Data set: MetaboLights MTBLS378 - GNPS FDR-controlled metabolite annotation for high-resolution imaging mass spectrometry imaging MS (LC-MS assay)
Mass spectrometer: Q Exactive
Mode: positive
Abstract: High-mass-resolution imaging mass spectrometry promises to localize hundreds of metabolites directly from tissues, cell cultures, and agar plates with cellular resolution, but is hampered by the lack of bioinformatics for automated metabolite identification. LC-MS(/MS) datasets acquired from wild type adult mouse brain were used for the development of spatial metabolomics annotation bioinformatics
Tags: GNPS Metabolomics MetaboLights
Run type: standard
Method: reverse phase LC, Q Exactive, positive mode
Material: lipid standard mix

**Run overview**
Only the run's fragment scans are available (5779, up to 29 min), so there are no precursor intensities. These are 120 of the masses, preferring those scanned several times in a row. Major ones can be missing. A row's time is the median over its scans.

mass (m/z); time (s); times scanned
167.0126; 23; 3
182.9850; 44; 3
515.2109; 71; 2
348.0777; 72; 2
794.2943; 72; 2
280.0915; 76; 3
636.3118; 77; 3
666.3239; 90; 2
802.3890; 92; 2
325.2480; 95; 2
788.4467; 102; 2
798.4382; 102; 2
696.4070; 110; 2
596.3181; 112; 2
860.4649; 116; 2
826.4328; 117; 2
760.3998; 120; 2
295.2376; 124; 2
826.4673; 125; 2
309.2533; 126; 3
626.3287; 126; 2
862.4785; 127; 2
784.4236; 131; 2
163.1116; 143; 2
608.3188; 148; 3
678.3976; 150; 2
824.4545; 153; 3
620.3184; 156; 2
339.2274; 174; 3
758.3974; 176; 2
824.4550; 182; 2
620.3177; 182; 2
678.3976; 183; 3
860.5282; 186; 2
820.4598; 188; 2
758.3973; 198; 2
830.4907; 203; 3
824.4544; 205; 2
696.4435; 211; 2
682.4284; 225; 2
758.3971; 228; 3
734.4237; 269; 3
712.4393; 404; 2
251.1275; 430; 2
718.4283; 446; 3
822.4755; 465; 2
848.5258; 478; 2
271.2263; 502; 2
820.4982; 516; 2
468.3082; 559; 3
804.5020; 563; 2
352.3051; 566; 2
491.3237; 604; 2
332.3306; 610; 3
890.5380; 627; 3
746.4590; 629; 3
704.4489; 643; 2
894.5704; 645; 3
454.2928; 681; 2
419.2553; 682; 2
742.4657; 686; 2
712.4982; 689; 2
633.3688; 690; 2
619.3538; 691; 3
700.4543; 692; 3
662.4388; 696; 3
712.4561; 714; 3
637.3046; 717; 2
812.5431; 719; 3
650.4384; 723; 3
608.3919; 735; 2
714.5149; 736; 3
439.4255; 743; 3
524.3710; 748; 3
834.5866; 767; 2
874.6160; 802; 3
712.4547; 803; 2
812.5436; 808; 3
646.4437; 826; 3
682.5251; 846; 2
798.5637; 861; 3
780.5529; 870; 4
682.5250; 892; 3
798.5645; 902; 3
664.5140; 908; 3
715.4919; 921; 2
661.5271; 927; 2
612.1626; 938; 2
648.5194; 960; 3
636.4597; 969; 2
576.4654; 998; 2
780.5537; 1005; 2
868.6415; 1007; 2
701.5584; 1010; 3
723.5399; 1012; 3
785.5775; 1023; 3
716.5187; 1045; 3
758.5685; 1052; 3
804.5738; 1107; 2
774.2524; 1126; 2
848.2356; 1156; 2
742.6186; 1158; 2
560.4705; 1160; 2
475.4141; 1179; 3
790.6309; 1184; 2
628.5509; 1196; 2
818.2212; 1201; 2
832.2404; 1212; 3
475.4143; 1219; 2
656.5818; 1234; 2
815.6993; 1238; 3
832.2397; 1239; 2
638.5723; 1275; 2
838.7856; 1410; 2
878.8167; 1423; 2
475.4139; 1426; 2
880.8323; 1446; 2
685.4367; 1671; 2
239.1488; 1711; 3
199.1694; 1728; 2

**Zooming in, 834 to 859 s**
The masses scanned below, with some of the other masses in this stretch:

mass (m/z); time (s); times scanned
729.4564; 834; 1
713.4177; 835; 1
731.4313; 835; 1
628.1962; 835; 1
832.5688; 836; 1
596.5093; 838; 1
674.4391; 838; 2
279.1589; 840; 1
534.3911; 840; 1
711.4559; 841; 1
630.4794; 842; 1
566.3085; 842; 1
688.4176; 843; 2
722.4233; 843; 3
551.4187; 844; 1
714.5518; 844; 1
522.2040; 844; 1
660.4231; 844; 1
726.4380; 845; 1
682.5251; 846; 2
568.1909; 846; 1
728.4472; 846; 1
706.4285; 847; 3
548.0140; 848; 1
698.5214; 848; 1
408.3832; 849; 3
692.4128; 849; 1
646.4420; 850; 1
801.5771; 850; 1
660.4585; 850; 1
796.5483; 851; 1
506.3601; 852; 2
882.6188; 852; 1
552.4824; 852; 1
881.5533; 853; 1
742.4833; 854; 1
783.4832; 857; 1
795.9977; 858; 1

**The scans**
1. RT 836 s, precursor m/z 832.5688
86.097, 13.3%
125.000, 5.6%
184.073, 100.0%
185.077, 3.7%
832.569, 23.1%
Ion formula probably C44H83NO11P+.
Assigned peaks:
  832.569 C44H83NO11P+ (precursor)
  86.097 C5H12N+

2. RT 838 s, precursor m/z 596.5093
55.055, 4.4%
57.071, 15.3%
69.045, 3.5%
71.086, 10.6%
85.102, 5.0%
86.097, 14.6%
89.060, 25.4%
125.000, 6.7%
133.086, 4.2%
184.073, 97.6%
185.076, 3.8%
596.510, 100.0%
Fragments with one fitting formula: 89.060 C4H9O2+, 86.097 C5H12N+, 85.102 C6H13+, 71.086 C5H11+, 57.071 C4H9+. Often a marker: 89.060 (polyethylene glycol unit); isomers are possible.

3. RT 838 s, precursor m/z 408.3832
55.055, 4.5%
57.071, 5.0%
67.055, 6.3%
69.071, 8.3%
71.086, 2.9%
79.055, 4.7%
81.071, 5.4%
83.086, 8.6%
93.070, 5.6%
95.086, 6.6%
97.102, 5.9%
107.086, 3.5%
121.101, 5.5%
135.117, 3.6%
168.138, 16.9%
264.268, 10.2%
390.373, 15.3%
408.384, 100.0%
Likely the lipid Cer 26:1;O2 (C26H51NO3, [M+H-H2O]+).
Assigned peaks:
  408.384 C26H50NO2+ (precursor)
  168.138 C10H18NO+
  135.117 C10H15+
  121.101 C9H13+
  107.086 C8H11+
  97.102 C7H13+
  95.086 C7H11+
  93.070 C7H9+
  83.086 C6H11+
  81.071 C6H9+
  79.055 C6H7+
  71.086 C5H11+
  69.071 C5H9+
  67.055 C5H7+
  57.071 C4H9+
  55.055 C4H7+

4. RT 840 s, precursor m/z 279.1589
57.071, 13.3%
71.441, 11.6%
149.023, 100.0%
[M+H]+ of C16H22O4; a weak lead is Dibutyl phthalate, CCCCOC(=O)c1ccccc1C(=O)OCCCC or something close to it.
Possible structures for C16H22O4 [M+H]+ (probability):
  41% Dibutyl phthalate, CCCCOC(=O)c1ccccc1C(=O)OCCCC
  12% Diisobutyl phthalate, CC(C)COC(=O)c1ccccc1C(=O)OCC(C)C
  7% MEHP, CCCCC(CC)COC(=O)c1ccccc1C(=O)O
  5% Octyl hydrogen phthalate, CCCCCCCCOC(=O)c1ccccc1C(=O)O
  35% none of these
Assigned peaks:
  149.023 C8H5O3+
  57.071 C4H9+

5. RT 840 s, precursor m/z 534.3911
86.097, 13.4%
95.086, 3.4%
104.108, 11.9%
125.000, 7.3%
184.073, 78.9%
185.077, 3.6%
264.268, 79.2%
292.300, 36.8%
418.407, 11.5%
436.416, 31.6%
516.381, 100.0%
A weak lead: CerP 28:1;O2, C28H56NO6P, [M+H]+.
Assigned peaks:
  516.381 C28H55NO5P+ (H2O lost)
  436.416 C28H54NO2+ (H3PO4 lost)
  104.108 C5H14NO+
  86.097 C5H12N+

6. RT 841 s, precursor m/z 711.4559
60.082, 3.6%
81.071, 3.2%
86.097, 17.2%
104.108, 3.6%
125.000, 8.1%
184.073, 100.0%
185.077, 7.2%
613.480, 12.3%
Mass differences fit H3PO4 to 613.480. Fragments with one fitting formula: 86.097 C5H12N+.

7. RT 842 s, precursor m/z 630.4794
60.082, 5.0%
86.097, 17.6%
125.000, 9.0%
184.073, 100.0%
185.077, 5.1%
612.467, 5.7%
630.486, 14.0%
Fragments with one fitting formula: 86.097 C5H12N+, 60.082 C3H10N+.

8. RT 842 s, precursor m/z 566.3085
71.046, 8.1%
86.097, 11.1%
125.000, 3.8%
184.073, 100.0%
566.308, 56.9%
Fragments with one fitting formula: 86.097 C5H12N+. Candidate ion formulas, none certain: C26H49NO10P+, score 0.35; C31H45NNaO7+, score 0.24.

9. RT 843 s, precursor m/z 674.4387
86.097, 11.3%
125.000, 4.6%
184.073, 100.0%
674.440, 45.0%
Ion formula probably C35H65NO9P+.
Assigned peaks:
  674.440 C35H65NO9P+ (precursor)
  86.097 C5H12N+

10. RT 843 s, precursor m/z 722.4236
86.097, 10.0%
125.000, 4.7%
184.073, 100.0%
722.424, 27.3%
Fragments with one fitting formula: 86.097 C5H12N+. Candidate ion formulas, none certain: C35H65NO12P+, score 0.87. The first would be C35H64NO12P as [M+H]+.

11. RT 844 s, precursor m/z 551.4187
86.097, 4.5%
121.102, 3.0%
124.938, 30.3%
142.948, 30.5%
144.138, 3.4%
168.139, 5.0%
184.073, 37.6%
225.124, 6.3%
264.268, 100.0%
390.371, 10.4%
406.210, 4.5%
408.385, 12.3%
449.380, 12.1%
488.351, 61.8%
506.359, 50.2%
Ion C28H60N2O6P+, likely [M+NH4]+ of C28H56NO6P; structure open.

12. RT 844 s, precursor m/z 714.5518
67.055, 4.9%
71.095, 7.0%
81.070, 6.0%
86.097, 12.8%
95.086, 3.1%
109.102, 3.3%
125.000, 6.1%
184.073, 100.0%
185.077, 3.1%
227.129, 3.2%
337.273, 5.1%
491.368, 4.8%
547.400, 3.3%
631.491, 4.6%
Fragments with one fitting formula: 86.097 C5H12N+, 81.070 C6H9+.

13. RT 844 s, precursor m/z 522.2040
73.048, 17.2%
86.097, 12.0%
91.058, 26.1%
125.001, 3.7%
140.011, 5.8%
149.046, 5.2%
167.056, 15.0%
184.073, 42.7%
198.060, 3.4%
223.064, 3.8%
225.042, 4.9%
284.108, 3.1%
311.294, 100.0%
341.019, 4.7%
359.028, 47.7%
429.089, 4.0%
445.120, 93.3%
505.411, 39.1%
Likely siloxane background ion.

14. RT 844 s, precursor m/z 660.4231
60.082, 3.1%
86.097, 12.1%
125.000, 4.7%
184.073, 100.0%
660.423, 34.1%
A weak lead: PC 26:2;O2, C34H64NO10P, [M+H-H2O]+.
Assigned peaks:
  660.423 C34H63NO9P+ (precursor)
  86.097 C5H12N+

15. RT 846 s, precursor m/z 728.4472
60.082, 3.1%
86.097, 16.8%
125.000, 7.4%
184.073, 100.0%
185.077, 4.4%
Ion formula probably C36H68NNaO10P+. This ion alone may not settle the call.
Assigned peaks:
  86.097 C5H12N+

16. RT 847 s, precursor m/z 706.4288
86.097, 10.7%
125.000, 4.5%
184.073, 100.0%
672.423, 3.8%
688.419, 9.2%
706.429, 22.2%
Ion formula probably C35H65NO11P+.
Assigned peaks:
  706.429 C35H65NO11P+ (precursor)
  688.419 C35H63NO10P+ (H2O lost)
  86.097 C5H12N+

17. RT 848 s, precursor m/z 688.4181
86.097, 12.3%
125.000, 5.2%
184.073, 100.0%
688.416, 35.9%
Ion C35H63NO10P+, likely [M+H]+ of C35H62NO10P; structure open.
Assigned peaks:
  688.416 C35H63NO10P+ (precursor)
  86.097 C5H12N+

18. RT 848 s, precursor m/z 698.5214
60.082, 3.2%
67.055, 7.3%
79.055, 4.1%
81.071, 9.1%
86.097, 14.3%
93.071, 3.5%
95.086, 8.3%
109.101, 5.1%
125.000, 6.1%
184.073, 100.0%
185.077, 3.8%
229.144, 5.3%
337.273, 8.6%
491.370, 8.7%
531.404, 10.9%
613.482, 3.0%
Fragments with one fitting formula: 109.101 C8H13+, 95.086 C7H11+, 86.097 C5H12N+, 81.071 C6H9+, 67.055 C5H7+.

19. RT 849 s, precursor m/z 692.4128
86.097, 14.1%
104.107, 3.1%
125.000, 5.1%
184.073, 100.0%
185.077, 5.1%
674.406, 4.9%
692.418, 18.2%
Ion C34H63NO11P+, likely [M+H]+ of C34H62NO11P; structure open.
Assigned peaks:
  692.418 C34H63NO11P+ (precursor)
  674.406 C34H61NO10P+ (H2O lost)
  86.097 C5H12N+

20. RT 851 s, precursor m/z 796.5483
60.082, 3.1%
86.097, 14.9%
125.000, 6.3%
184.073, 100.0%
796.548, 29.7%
Ion C44H79NO9P+, likely [M+H]+ of C44H78NO9P; structure open. Class: Glycerophospholipids.
Assigned peaks:
  796.548 C44H79NO9P+ (precursor)
  86.097 C5H12N+

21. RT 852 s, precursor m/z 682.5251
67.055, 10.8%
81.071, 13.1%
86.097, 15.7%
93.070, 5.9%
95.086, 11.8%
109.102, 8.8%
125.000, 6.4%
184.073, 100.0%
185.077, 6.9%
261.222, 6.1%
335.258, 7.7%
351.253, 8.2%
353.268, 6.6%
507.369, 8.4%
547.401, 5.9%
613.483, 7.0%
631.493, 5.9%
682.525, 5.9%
Fragments with one fitting formula: 109.102 C8H13+, 95.086 C7H11+, 93.070 C7H9+, 86.097 C5H12N+, 81.071 C6H9+, 67.055 C5H7+.

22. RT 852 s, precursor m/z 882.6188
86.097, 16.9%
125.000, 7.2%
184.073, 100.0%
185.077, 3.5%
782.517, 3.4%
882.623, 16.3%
Ion formula probably C49H89NO10P+.
Assigned peaks:
  882.623 C49H89NO10P+ (precursor)
  86.097 C5H12N+

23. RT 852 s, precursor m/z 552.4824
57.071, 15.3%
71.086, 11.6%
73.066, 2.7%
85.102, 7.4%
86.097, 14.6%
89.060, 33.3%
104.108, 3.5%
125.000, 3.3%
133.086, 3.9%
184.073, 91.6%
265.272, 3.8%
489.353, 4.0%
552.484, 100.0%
Fragments with one fitting formula: 89.060 C4H9O2+, 86.097 C5H12N+, 85.102 C6H13+, 71.086 C5H11+. Often a marker: 89.060 (polyethylene glycol unit); isomers are possible.

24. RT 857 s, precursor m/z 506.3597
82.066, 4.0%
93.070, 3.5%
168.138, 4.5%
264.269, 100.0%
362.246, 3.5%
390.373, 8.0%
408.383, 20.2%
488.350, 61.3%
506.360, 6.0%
Composition C26H53NO6P+; not identified further.

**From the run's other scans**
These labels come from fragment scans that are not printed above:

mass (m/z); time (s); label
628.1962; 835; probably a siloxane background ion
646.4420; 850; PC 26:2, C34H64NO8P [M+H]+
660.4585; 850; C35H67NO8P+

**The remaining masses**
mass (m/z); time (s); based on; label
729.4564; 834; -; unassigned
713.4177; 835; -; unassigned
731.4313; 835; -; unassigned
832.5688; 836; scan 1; tentatively C44H83NO11P+
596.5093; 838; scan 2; unassigned
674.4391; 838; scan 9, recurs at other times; tentatively C35H65NO9P+ (perhaps background, or a peak's tail)
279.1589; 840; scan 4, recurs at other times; tentatively Dibutyl phthalate or an isomer, C16H22O4 [M+H]+, usually a lab contaminant (perhaps background, or a peak's tail)
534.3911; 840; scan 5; tentatively CerP 28:1;O2, C28H56NO6P [M+H]+
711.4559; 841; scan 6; unassigned
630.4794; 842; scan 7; unassigned
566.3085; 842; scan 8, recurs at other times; unassigned (perhaps background, or a peak's tail)
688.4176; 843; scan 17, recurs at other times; probably C35H62NO10P [M+H]+ (perhaps background, or a peak's tail)
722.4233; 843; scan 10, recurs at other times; unassigned (perhaps background, or a peak's tail)
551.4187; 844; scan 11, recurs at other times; probably C28H56NO6P [M+NH4]+ (perhaps background, or a peak's tail)
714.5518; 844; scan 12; unassigned
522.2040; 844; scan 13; probably a siloxane background ion
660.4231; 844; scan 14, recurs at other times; tentatively PC 26:2;O2, C34H64NO10P [M+H-H2O]+ (perhaps background, or a peak's tail)
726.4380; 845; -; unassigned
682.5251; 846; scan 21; unassigned
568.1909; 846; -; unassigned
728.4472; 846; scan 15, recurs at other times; tentatively C36H68NNaO10P+ (perhaps background, or a peak's tail)
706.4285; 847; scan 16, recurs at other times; tentatively C35H65NO11P+ (perhaps background, or a peak's tail)
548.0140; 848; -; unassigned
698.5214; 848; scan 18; unassigned
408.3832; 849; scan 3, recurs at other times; likely Cer 26:1;O2, C26H51NO3 [M+H-H2O]+ (perhaps background, or a peak's tail)
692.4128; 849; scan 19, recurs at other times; probably C34H62NO11P [M+H]+ (perhaps background, or a peak's tail)
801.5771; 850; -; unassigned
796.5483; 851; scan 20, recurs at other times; probably C44H78NO9P [M+H]+ (perhaps background, or a peak's tail)
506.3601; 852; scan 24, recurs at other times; probably C26H53NO6P+ (perhaps background, or a peak's tail)
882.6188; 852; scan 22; tentatively C49H89NO10P+
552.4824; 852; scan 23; unassigned
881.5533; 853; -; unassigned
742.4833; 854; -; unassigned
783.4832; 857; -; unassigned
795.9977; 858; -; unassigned